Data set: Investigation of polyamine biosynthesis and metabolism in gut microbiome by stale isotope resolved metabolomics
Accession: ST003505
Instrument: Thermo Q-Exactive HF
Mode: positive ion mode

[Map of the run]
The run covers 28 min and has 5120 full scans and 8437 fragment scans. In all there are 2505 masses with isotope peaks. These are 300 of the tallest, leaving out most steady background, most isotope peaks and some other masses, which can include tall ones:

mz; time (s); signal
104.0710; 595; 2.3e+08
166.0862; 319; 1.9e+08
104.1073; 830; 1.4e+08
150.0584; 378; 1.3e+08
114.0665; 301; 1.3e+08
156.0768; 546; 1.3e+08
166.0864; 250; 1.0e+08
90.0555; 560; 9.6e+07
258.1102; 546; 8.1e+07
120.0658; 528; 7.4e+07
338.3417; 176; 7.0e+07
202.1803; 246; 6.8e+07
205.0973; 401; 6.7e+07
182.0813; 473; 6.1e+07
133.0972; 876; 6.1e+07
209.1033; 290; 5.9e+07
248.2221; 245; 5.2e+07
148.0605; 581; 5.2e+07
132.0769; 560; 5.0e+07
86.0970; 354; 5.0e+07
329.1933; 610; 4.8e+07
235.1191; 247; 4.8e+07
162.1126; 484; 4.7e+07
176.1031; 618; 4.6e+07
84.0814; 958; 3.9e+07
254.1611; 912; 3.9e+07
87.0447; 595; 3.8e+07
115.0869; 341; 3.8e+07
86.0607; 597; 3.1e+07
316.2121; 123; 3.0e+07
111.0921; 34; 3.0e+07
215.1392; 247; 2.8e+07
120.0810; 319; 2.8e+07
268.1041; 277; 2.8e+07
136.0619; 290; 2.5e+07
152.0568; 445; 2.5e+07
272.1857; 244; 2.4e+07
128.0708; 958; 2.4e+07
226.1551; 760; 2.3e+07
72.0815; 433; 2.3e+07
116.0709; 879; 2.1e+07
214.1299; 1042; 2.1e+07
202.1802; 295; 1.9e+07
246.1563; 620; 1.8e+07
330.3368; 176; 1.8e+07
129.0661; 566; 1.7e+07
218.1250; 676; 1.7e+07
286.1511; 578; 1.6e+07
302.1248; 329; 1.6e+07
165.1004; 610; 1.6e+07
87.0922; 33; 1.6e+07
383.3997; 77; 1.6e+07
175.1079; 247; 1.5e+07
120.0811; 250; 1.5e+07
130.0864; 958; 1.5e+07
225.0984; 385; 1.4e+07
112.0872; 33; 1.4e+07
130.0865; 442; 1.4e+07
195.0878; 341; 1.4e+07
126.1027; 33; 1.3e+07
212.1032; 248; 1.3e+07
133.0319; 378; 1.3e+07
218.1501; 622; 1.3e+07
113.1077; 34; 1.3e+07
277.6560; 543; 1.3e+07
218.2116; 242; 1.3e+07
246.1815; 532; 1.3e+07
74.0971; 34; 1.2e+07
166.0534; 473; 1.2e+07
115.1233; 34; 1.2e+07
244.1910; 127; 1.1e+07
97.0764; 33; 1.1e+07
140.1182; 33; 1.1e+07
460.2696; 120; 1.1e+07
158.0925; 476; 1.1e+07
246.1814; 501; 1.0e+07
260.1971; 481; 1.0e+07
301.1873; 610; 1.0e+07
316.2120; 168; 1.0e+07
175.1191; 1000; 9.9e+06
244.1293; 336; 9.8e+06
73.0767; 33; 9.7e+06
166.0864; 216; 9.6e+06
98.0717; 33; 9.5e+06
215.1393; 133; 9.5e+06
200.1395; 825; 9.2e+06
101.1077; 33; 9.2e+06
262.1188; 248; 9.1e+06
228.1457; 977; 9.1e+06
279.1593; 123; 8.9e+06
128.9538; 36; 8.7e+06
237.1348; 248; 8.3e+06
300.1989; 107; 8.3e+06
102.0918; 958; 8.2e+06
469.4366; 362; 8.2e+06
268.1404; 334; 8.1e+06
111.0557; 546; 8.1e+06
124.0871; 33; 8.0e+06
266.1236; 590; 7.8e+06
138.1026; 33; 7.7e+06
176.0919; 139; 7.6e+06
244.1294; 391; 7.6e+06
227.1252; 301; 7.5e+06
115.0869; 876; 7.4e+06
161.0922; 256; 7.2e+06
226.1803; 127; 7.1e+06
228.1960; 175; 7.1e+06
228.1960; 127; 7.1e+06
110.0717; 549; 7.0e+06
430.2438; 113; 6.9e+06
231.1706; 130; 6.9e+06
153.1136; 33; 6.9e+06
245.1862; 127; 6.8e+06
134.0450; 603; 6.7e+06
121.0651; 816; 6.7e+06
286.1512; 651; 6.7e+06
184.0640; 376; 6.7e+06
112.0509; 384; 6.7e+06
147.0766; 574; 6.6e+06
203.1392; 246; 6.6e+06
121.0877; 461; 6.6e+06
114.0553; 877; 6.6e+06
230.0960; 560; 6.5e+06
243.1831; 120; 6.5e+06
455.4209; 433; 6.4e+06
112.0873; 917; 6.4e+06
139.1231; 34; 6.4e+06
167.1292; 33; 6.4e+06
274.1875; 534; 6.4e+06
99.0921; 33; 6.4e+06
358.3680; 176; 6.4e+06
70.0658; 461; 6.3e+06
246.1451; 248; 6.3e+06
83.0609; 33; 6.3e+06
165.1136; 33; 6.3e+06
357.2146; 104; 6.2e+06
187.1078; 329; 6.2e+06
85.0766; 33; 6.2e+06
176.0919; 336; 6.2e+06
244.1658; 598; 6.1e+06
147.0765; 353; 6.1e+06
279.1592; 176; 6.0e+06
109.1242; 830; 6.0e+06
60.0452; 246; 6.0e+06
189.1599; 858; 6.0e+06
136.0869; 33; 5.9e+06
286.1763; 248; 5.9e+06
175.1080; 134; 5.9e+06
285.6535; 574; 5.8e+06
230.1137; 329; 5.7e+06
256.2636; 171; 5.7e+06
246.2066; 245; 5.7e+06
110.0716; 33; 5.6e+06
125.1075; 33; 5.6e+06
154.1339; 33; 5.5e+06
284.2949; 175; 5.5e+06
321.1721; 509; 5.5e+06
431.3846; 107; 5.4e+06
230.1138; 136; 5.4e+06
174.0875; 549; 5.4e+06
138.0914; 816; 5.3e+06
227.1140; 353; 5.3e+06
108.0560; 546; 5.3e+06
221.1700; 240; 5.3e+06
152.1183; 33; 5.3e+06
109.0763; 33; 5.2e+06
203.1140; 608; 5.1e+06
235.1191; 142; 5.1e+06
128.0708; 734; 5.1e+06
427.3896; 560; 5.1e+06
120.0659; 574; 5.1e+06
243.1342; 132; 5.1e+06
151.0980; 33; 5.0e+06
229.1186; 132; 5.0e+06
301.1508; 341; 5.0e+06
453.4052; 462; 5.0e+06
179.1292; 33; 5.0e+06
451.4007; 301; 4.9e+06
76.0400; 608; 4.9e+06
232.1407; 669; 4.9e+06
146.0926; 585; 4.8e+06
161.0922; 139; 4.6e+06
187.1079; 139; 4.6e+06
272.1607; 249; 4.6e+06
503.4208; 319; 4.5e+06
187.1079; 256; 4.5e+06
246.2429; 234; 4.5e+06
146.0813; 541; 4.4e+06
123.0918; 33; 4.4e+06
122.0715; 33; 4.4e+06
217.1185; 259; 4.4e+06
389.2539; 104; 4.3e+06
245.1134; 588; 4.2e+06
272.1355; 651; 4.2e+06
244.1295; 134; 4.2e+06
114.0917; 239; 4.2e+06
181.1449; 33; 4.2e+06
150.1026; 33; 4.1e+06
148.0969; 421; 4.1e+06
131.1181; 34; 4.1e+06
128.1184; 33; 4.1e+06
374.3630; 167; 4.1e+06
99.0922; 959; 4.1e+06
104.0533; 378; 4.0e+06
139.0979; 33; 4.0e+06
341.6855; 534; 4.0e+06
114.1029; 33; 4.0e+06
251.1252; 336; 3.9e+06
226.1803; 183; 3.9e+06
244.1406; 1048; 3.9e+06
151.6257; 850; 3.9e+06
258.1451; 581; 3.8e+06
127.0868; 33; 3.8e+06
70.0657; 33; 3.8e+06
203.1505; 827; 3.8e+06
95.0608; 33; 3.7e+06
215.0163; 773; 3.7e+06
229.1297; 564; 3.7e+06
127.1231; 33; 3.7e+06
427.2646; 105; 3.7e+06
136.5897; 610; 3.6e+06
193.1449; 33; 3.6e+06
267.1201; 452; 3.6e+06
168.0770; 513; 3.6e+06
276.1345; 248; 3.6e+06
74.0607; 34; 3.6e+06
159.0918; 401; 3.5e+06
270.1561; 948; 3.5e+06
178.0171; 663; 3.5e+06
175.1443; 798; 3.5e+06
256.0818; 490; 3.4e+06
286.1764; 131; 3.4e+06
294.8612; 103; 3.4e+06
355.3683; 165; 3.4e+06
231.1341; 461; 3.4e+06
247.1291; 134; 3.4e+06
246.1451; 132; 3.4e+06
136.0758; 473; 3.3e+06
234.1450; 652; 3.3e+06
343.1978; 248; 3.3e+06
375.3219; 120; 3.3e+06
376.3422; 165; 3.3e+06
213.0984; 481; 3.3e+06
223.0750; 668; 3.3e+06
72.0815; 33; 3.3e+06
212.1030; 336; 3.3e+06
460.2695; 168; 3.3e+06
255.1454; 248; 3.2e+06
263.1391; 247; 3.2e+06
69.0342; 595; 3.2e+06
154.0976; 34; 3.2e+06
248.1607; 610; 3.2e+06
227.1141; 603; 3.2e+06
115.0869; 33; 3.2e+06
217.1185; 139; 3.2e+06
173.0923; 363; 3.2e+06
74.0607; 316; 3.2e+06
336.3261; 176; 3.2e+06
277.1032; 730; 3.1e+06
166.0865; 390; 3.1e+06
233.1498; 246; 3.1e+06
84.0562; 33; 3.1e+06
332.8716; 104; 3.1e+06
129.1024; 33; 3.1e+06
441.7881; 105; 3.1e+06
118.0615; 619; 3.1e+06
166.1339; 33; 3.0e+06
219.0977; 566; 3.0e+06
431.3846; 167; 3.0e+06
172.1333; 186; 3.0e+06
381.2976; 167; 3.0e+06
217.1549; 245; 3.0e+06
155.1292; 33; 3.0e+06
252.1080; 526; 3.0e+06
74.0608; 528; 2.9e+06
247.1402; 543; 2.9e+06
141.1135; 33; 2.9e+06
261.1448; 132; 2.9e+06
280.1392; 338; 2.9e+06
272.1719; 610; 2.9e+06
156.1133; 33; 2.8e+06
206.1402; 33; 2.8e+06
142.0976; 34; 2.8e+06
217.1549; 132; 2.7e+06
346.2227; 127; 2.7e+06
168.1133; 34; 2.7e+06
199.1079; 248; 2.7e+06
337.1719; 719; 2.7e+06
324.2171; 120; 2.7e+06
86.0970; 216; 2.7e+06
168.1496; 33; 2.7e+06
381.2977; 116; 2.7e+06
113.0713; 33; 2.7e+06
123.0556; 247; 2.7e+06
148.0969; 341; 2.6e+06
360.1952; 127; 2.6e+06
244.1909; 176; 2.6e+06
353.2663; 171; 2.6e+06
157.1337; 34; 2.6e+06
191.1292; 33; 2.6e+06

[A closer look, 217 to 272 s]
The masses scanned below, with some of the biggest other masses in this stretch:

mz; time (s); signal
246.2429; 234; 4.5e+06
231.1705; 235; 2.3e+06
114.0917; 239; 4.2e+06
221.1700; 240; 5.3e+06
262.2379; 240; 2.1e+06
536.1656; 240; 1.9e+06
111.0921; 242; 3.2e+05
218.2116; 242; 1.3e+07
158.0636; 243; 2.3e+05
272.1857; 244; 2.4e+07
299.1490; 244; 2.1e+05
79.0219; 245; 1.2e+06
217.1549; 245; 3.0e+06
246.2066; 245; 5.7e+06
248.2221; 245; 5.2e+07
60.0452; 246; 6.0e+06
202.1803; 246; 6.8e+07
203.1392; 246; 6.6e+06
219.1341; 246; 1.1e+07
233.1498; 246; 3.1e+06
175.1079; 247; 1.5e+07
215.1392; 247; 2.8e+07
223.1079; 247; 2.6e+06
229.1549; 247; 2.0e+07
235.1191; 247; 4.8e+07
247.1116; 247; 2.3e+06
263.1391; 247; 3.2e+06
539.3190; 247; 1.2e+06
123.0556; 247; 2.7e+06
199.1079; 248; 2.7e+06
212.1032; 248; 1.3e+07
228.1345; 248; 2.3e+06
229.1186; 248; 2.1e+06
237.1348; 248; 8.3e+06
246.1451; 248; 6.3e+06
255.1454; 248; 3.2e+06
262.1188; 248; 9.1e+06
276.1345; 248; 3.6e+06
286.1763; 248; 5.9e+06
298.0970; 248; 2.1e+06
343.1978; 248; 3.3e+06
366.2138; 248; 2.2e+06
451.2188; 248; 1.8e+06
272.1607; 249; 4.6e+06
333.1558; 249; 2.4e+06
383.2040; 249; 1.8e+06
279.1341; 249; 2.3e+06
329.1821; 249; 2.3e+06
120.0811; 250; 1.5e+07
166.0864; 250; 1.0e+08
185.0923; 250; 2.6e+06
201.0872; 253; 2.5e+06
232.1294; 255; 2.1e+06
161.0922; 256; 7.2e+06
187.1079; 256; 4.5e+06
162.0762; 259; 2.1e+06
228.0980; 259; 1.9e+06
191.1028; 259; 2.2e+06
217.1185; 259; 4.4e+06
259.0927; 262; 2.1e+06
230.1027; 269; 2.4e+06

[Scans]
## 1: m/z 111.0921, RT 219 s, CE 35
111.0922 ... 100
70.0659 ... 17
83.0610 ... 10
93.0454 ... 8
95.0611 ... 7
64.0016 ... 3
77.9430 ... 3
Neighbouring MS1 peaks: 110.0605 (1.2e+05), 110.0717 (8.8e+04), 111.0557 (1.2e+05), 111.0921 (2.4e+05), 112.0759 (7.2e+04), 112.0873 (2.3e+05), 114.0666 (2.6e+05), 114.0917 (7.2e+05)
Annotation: Peaks explained: 83.0610 C4H7N2+, 70.0659 C4H8N+. Composition C6H11N2+; not identified further. (p = 0.99)

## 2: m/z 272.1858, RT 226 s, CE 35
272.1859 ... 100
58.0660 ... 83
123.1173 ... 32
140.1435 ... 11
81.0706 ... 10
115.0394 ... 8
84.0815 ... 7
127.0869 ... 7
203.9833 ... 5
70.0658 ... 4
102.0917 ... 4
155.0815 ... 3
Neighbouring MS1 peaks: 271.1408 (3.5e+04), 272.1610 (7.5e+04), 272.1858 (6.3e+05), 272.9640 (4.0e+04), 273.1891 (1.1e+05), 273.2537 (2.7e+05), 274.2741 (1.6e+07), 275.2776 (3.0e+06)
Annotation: Likely formula C14H25NO4 ([M+H]+, ion C14H26NO4+). (p = 0.96). Class: Fatty Acyls.
Candidates for C14H25NO4 [M+H]+, with the chance of each:
COC(=O)CCC(=O)OC1CC(C)(C)NC(C)(C)C1, p=25%
CC1(C)CC(OC(=O)CCCC(=O)O)CC(C)(C)N1, p=23%
CC(CC(=O)OC1CC(C)(C)NC(C)(C)C1)C(=O)O, p=4%
other, p=48%

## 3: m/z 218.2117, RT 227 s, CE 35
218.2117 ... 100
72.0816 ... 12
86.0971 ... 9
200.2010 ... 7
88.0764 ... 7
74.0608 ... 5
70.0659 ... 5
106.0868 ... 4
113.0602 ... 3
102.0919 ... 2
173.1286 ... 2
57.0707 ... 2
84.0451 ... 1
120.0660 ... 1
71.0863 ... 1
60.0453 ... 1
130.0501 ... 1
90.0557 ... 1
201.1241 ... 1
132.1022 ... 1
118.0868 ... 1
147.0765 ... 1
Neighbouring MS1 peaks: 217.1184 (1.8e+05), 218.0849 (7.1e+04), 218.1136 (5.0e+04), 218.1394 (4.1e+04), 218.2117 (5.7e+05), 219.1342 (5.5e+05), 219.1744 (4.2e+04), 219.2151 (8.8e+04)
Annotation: Fragment formulas: 200.2010 C12H26NO+, 86.0971 C5H12N+, 72.0816 C4H10N+. Likely formula C12H27NO2 ([M+H]+, ion C12H28NO2+). (p = 0.76).
Candidates, with the chance of each:
2-[2-hydroxyethyl(octyl)amino]ethanol, CCCCCCCCN(CCO)CCO as [M+H]+, p=11%
Dodecanoic acid, CCCCCCCCCCCC(=O)O as [M+NH4]+, p=5%
other, p=84%

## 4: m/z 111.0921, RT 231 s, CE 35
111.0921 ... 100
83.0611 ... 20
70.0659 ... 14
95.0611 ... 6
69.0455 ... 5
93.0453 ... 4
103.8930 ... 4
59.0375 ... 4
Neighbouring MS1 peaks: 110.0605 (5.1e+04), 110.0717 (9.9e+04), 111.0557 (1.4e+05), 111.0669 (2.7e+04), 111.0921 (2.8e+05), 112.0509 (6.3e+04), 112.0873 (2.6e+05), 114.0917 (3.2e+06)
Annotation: Fragment formulas: 95.0611 C5H7N2+, 83.0611 C4H7N2+, 70.0659 C4H8N+, 69.0455 C3H5N2+. Composition C6H11N2+; not identified further. (p = 0.98)

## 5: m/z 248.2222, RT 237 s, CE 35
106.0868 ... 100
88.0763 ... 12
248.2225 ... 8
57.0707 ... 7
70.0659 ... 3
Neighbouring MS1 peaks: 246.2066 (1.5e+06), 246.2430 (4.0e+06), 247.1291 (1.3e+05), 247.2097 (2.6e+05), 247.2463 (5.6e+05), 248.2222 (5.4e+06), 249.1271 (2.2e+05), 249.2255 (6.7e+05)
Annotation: Assigned product ions: 106.0868 C4H12NO2+, 88.0763 C4H10NO+, 57.0707 C4H9+. Composition C13H30NO3+; not identified further. (p = 0.99) Class: Organonitrogen compounds.

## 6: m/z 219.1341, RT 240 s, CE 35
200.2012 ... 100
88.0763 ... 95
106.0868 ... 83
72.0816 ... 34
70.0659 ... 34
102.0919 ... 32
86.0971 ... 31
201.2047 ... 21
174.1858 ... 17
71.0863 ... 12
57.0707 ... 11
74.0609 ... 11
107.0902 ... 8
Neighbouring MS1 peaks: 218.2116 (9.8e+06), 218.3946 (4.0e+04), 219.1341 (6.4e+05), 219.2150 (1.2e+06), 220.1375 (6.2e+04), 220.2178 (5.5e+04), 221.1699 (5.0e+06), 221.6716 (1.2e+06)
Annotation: Assigned product ions: 106.0868 C4H12NO2+, 88.0763 C4H10NO+, 72.0816 C4H10N+, 70.0659 C4H8N+. Composition C9H19N2O4+; not identified further. (p = 0.93) The spectrum may be mixed.

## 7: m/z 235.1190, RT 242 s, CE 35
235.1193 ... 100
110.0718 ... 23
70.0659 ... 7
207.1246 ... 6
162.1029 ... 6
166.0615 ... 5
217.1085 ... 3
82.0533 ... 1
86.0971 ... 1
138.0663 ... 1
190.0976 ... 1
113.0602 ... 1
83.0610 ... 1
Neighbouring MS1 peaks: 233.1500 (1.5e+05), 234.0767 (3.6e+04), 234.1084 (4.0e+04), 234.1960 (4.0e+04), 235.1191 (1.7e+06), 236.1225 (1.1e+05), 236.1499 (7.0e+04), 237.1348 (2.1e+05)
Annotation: Losses: H2O (water) to 217.1085, CO (carbon monoxide) to 207.1246. Characteristic ions: 110.0718 histidine immonium, 70.0659 pyrrolinium (proline/pyrrolidine immonium). Neutral formula C11H14N4O2 ([M+H]+); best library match Cyclo(his-pro), SMILES O=C1NC(Cc2cnc[nH]2)C(=O)N2CCCC12. Compound class: Organic acids and derivatives / Carboxylic acids and derivatives.

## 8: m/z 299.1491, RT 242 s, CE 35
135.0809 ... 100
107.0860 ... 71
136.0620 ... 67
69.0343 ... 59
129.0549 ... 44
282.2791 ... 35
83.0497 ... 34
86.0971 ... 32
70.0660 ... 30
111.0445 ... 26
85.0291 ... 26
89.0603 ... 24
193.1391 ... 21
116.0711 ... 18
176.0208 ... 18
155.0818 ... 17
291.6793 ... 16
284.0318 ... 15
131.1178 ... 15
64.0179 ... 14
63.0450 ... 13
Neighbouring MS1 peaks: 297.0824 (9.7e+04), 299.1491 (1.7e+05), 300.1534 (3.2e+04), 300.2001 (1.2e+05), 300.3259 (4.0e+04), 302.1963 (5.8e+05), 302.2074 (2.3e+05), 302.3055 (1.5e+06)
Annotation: Low-mass fragments fit 136.0620 C5H6N5+, 135.0809 C9H11O+, 129.0549 C6H9O3+, 107.0860 C8H11+, 69.0343 C4H5O+.

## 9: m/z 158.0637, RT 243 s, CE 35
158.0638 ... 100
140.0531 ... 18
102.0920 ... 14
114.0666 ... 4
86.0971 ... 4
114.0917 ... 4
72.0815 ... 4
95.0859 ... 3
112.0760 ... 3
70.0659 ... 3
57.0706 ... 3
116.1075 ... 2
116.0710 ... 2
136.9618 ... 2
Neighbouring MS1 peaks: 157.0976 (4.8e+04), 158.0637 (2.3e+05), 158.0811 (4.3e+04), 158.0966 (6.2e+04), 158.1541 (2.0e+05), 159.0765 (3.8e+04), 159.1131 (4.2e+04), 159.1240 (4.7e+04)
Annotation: Fragments: 140.0531 C7H10NS+, 114.0917 C6H12NO+, 112.0760 C6H10NO+, 95.0859 C7H11+, 86.0971 C5H12N+, 72.0815 C4H10N+. Best ion formula, uncertain: C7H12NOS+. (p = 0.64) The spectrum may be mixed.
Candidates for C7H11NOS [M+H]+, with the chance of each:
7-methyl-6-oxa-1-thia-4-azaspiro[4.4]non-7-ene, CC1=CCC2(NCCS2)O1, p=13%
other, p=87%

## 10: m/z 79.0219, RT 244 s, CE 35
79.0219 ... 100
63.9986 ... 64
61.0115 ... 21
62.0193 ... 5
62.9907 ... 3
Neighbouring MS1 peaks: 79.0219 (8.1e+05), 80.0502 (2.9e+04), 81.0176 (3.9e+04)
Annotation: Best ion formula, uncertain: C2H7OS+. (p = 0.90).
Candidates for C2H6OS [M+H]+, with the chance of each:
Dimethyl sulfoxide, C[S+](C)[O-], p=41%
2-Mercaptoethanol, OCCS, p=4%
other, p=55%

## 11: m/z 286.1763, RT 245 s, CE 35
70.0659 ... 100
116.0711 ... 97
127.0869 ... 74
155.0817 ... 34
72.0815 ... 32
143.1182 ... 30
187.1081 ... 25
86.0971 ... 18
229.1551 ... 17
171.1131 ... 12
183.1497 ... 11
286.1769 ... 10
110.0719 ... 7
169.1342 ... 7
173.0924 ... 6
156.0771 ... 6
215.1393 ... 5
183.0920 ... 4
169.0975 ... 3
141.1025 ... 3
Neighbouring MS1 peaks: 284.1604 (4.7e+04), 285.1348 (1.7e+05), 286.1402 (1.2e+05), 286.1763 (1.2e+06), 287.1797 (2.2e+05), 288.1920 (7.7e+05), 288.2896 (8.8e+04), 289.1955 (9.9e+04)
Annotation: Assigned ions: 155.0817 C7H11N2O2+, 127.0869 C6H11N2O+, 116.0711 C5H10NO2+, 70.0659 C4H8N+. Likely formula C13H23N3O4 ([M+H]+, ion C13H24N3O4+). (p = 0.99)

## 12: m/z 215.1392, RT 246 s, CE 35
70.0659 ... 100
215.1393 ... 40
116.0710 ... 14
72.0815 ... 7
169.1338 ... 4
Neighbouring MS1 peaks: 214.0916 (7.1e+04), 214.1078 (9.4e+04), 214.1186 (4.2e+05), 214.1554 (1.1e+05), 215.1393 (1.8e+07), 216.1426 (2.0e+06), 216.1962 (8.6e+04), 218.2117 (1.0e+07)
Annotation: Losses: CH2O2 (formic acid (or H2O + CO)) to 169.1338. Marker ions: 72.0815 valine immonium, 70.0659 pyrrolinium (proline/pyrrolidine immonium). Putatively H-Pro-Val-OH (C10H18N2O3, [M+H]+): CC(C)C(NC(=O)C1CCCN1)C(=O)O. (Organic acids and derivatives / Carboxylic acids and derivatives)

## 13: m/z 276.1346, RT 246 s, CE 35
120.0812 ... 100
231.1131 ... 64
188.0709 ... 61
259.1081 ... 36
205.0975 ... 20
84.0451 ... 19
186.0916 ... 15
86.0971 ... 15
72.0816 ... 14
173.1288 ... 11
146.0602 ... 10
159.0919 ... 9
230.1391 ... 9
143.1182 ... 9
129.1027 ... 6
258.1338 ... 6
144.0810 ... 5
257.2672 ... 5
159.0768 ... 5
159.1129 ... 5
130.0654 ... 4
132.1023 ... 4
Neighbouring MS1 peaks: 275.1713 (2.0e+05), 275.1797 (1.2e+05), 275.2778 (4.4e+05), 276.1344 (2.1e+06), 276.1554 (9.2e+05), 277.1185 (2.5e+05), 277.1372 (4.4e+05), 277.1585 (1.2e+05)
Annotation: Fragment formulas: 231.1131 C13H15N2O2+, 188.0709 C11H10NO2+, 120.0812 C8H10N+. Tentatively Alanyl-tryptophan, CC(N)C(=O)NC(Cc1c[nH]c2ccccc12)C(=O)O or a related isomer (C14H17N3O3, [M+H]+). (p = 0.65) Class: Carboxylic acids and derivatives.

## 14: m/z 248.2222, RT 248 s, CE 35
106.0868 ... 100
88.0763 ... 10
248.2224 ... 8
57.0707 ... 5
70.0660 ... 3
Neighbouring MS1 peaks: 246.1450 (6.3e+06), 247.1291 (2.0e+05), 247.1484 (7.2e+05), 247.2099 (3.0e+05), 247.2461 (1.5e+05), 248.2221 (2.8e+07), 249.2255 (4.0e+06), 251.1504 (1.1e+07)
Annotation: Assigned product ions: 106.0868 C4H12NO2+, 88.0763 C4H10NO+, 57.0707 C4H9+. Composition C13H30NO3+; not identified further. (p = 0.99) Class: Organonitrogen compounds.

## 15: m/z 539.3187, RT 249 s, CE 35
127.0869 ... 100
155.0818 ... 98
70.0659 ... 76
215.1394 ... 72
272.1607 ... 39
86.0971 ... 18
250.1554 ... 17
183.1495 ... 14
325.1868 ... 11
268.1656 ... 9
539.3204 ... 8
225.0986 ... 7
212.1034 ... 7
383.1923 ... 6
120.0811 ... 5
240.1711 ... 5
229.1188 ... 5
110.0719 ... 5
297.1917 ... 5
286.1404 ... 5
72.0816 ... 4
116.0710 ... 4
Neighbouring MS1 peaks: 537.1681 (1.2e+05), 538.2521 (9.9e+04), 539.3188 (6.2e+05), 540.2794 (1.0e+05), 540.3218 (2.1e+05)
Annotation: Peaks explained: 155.0818 C7H11N2O2+, 127.0869 C6H11N2O+, 70.0659 C4H8N+. Tentatively CCC(C)C(NC(=O)C1CCCN1C(=O)CN)C(=O)NCC(=O)N1CCCC1C(=O)NC(C(=O)O)C(C)C or a related isomer (C25H42N6O7, [M+H]+). (p = 0.51).
Candidates for C25H42N6O7 [M+H]+, with the chance of each:
CCC(C)C(NC(=O)C1CCCN1C(=O)CN)C(=O)NCC(=O)N1CCCC1C(=O)NC(C(=O)O)C(C)C, p=17%
CC(C)CC(NC(=O)C1CCCN1C(=O)CN)C(=O)NCC(=O)N1CCCC1C(=O)NC(C(=O)O)C(C)C (in silico), p=5%
other, p=78%

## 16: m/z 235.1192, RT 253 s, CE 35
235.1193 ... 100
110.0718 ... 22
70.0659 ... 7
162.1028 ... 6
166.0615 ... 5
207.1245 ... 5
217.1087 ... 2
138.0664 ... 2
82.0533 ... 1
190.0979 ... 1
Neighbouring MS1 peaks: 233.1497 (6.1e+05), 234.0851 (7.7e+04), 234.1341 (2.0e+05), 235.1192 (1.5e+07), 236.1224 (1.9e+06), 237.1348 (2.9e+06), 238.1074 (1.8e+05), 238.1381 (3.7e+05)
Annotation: Peaks explained: 217.1087 C11H13N4O+, 207.1245 C10H15N4O+, 166.0615 C7H8N3O2+, 162.1028 C9H12N3+, 110.0718 C5H8N3+, 70.0659 C4H8N+. Level 2: Cyclo(his-pro) | C11H14N4O2 | [M+H]+ | O=C1NC(Cc2cnc[nH]2)C(=O)N2CCCC12

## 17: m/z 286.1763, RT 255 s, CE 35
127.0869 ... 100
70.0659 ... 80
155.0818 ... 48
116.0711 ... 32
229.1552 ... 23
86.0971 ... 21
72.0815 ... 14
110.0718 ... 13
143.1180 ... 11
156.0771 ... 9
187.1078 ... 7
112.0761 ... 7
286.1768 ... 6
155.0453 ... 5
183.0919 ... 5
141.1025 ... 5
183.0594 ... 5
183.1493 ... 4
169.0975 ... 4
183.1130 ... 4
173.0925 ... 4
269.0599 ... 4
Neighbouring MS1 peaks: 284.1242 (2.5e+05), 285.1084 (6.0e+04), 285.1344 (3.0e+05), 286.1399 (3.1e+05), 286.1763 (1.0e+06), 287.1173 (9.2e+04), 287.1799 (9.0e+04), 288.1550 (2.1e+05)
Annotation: Assigned ions: 155.0818 C7H11N2O2+, 127.0869 C6H11N2O+, 70.0659 C4H8N+. Likely formula C13H23N3O4 ([M+H]+, ion C13H24N3O4+). (p = 0.99)

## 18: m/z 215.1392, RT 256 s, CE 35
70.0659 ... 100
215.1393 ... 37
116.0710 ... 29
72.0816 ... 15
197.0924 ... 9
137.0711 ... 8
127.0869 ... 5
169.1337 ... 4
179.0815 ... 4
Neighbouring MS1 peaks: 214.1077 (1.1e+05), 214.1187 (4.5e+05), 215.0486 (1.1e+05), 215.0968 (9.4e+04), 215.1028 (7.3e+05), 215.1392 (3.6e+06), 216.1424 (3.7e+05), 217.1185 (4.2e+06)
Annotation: Peaks explained: 116.0710 C5H10NO2+, 70.0659 C4H8N+. Composition C10H19N2O3+; not identified further. (p = 1.00) Class: Carboxylic acids and derivatives.

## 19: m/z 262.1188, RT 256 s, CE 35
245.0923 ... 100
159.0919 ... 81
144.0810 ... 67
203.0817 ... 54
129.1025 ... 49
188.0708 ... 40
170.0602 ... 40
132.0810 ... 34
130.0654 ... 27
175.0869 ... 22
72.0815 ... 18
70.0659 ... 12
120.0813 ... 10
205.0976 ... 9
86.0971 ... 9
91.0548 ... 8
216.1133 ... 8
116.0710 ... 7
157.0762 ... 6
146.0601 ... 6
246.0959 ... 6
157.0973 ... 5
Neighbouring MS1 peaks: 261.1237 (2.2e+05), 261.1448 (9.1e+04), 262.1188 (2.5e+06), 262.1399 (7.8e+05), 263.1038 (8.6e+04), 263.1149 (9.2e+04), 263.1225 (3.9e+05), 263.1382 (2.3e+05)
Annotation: C13H15N3O3, [M+H]+: Trp-gly or an isomer (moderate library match). NC(Cc1c[nH]c2ccccc12)C(=O)NCC(=O)O. Class: Carboxylic acids and derivatives.

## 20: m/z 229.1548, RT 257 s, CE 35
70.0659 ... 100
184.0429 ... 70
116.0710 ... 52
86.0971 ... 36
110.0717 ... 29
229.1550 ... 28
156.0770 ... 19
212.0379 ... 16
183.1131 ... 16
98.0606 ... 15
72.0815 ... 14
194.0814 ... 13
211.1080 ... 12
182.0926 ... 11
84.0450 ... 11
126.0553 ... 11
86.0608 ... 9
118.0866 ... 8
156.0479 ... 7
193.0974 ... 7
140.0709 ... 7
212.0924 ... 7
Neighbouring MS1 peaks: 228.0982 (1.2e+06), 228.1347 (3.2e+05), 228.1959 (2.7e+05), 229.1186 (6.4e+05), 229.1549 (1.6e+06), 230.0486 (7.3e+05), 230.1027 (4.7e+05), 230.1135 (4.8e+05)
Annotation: Fragments: 183.1131 C9H15N2O2+, 116.0710 C5H10NO2+, 98.0606 C5H8NO+, 86.0971 C5H12N+, 72.0815 C4H10N+, 70.0659 C4H8N+. Composition C11H21N2O3+; not identified further. (p = 0.99) Class: Carboxylic acids and derivatives.

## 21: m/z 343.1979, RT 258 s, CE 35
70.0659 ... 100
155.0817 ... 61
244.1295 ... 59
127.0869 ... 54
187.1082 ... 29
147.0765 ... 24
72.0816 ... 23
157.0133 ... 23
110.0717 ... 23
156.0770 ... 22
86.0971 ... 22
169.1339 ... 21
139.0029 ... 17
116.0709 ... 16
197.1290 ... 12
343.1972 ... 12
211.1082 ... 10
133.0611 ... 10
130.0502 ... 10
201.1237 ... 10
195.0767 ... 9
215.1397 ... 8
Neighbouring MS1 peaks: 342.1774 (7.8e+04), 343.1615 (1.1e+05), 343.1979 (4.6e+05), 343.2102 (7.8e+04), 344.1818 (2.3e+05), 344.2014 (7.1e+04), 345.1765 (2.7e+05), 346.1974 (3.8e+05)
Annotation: Peaks explained: 244.1295 C10H18N3O4+, 187.1082 C8H15N2O3+, 155.0817 C7H11N2O2+, 147.0765 C5H11N2O3+, 127.0869 C6H11N2O+, 70.0659 C4H8N+. Likely formula C15H26N4O5 ([M+H]+, ion C15H27N4O5+). (p = 0.98)

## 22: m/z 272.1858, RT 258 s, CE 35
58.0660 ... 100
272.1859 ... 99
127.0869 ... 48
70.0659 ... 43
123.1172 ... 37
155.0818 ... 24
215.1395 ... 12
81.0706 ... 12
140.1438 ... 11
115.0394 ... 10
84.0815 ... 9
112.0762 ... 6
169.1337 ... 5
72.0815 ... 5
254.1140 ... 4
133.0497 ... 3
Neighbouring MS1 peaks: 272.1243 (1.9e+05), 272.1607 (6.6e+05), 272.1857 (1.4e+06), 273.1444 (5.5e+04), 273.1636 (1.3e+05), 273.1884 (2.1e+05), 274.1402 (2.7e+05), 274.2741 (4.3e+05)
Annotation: Peaks explained: 70.0659 C4H8N+, 58.0660 C3H8N+. Likely formula C14H25NO4 ([M+H]+, ion C14H26NO4+). (p = 0.97).
Candidates for C14H25NO4 [M+H]+, with the chance of each:
CC1(C)CC(OC(=O)CCCC(=O)O)CC(C)(C)N1, p=41%
COC(=O)CCC(=O)OC1CC(C)(C)NC(C)(C)C1, p=22%
CC(CC(=O)OC1CC(C)(C)NC(C)(C)C1)C(=O)O, p=6%
other, p=31%

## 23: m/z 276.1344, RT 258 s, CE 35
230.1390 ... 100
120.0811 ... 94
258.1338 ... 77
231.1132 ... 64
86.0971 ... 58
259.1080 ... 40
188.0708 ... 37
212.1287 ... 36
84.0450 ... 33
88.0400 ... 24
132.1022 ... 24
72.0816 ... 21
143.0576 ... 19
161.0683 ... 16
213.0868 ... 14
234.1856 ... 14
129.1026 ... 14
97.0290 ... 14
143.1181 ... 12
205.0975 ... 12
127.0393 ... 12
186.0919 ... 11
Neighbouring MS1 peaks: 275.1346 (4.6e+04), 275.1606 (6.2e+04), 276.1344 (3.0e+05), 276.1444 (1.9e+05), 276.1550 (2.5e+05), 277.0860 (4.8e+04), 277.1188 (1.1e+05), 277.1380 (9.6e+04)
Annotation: Composition C14H18N3O3+; not identified further. (p = 0.98) Class: Carboxylic acids and derivatives. This scan alone may not settle the call. The spectrum may be mixed.

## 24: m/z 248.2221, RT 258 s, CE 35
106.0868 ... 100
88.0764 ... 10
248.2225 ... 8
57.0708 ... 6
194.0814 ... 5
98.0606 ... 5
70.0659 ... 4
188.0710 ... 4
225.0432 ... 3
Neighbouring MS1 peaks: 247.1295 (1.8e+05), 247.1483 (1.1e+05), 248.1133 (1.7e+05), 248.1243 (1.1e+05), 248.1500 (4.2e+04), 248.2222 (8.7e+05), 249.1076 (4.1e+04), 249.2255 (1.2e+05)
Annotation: Assigned product ions: 106.0868 C4H12NO2+, 88.0764 C4H10NO+, 57.0708 C4H9+. Likely formula C13H29NO3 ([M+H]+, ion C13H30NO3+). (p = 0.79) Class: Organonitrogen compounds.

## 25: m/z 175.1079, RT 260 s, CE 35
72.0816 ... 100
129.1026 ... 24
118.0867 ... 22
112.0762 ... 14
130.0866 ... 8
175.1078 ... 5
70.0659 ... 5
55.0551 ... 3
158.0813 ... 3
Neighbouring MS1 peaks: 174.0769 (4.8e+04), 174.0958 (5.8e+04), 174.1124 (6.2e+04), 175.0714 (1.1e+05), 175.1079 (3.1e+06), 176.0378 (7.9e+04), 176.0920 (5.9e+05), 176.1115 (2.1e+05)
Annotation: Assigned ions: 129.1026 C6H13N2O+, 72.0816 C4H10N+. Tentatively Gly-Val, CC(C)C(NC(=O)CN)C(=O)O or a related isomer (C7H14N2O3, [M+H]+). (p = 0.56) Class: Carboxylic acids and derivatives.

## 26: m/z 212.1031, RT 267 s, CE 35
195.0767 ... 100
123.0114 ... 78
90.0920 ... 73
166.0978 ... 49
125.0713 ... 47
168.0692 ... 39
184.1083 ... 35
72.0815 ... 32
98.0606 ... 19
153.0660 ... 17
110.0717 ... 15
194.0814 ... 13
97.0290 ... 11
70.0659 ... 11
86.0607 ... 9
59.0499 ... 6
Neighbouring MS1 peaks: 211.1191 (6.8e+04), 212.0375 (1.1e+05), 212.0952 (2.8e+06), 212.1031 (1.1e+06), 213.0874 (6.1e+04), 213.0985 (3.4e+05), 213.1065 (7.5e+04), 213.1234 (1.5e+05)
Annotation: Mass differences fit NH3 to 195.0767, CO to 184.1083, CH2O2 to 166.0978. Low-mass fragments fit 166.0978 C8H12N3O+, 125.0713 C6H9N2O+, 98.0606 C5H8NO+, 90.0920 C4H12NO+, 72.0815 C4H10N+. The spectrum may be mixed.

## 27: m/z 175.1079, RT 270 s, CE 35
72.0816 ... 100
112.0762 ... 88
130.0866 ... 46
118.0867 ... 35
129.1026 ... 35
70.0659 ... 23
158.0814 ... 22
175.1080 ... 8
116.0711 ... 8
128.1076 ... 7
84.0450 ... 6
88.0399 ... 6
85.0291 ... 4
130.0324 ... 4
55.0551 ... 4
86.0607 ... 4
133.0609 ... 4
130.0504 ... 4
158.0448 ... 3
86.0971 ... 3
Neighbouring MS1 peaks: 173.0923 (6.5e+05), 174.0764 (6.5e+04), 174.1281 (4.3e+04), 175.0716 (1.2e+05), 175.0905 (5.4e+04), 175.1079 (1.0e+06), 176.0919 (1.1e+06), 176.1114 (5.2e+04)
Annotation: Peaks explained: 130.0866 C6H12NO2+, 118.0867 C5H12NO2+, 112.0762 C6H10NO+, 72.0816 C4H10N+. Tentatively Gly-Val, CC(C)C(NC(=O)CN)C(=O)O or a related isomer (C7H14N2O3, [M+H]+). (p = 0.52) Class: Carboxylic acids and derivatives.

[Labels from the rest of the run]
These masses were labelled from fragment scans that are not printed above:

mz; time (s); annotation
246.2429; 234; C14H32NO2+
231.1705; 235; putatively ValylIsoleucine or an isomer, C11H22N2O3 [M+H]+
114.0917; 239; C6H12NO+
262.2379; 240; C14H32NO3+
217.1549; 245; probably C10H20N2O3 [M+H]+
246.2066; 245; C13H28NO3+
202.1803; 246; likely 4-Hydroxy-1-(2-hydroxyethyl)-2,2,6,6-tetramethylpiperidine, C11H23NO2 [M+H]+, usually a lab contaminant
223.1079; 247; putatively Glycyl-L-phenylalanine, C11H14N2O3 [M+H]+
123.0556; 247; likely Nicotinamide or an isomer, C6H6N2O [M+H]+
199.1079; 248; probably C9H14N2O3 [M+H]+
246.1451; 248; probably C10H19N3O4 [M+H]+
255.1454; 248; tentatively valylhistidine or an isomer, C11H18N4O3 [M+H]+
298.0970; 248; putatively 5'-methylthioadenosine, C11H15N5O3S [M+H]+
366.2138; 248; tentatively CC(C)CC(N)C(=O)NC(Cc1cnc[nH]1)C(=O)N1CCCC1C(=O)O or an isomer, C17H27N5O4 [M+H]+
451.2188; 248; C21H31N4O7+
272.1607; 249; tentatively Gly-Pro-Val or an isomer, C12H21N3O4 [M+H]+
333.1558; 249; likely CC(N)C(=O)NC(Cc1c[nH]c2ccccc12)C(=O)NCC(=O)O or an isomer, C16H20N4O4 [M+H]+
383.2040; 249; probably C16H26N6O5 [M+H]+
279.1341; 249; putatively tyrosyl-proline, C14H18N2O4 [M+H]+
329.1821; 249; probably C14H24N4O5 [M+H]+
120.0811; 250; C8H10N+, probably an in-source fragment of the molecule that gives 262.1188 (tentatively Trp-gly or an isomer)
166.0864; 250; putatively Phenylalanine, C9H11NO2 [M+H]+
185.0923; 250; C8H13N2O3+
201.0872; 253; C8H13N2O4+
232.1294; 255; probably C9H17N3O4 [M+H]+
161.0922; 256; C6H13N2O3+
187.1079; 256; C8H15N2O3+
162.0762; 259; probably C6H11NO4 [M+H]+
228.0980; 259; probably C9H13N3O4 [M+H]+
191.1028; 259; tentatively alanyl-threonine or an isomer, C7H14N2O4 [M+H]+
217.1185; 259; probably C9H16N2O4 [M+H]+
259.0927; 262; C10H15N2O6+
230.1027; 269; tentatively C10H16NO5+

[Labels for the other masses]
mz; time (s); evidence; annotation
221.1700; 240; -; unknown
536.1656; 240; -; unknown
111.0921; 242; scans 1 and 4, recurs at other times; C6H11N2+ (perhaps background, or a peak's tail)
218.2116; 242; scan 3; probably C12H27NO2 [M+H]+
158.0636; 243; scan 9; tentatively C7H12NOS+ (the spectrum may be mixed)
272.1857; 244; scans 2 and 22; probably C14H25NO4 [M+H]+
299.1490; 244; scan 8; unknown
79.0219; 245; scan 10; tentatively C2H7OS+
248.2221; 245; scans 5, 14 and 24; probably C13H29NO3 [M+H]+
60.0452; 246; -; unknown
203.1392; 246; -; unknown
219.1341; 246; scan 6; C9H19N2O4+ (the spectrum may be mixed)
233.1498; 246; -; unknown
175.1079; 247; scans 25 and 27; tentatively Gly-Val or an isomer, C7H14N2O3 [M+H]+
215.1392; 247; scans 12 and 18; putatively H-Pro-Val-OH, C10H18N2O3 [M+H]+
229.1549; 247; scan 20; C11H21N2O3+
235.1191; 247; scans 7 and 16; putatively Cyclo(his-pro), C11H14N4O2 [M+H]+
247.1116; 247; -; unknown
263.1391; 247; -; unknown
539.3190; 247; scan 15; tentatively CCC(C)C(NC(=O)C1CCCN1C(=O)CN)C(=O)NCC(=O)N1CCCC1C(=O)NC(C(=O)O)C(C)C or an isomer, C25H42N6O7 [M+H]+
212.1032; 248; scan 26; unknown
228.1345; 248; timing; probably [M+H-H2O]+ of the molecule that gives 246.1451 (C10H19N3O4)
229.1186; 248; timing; probably [M+H-NH3]+ of the molecule that gives 246.1451 (C10H19N3O4)
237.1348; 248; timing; probably [M+H-H2O]+ of the molecule that gives 255.1454 (tentatively valylhistidine or an isomer)
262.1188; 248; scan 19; tentatively Trp-gly or an isomer, C13H15N3O3 [M+H]+
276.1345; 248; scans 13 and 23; tentatively Alanyl-tryptophan or an isomer, C14H17N3O3 [M+H]+
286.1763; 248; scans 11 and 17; probably C13H23N3O4 [M+H]+
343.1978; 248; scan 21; probably C15H26N4O5 [M+H]+

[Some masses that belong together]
- At 248 s, 2 masses probably come from one molecule, tentatively Trp-gly or an isomer (C13H15N3O3): 262.1188 [M+H]+ and 120.0811 fragment.
- At 248 s, 2 masses probably come from one molecule, tentatively valylhistidine or an isomer (C11H18N4O3): 255.1454 [M+H]+ and 237.1348 [M+H-H2O]+.
- At 248 s, 3 masses probably come from one molecule, C10H19N3O4: 246.1451 [M+H]+, 228.1345 [M+H-H2O]+ and 229.1186 [M+H-NH3]+.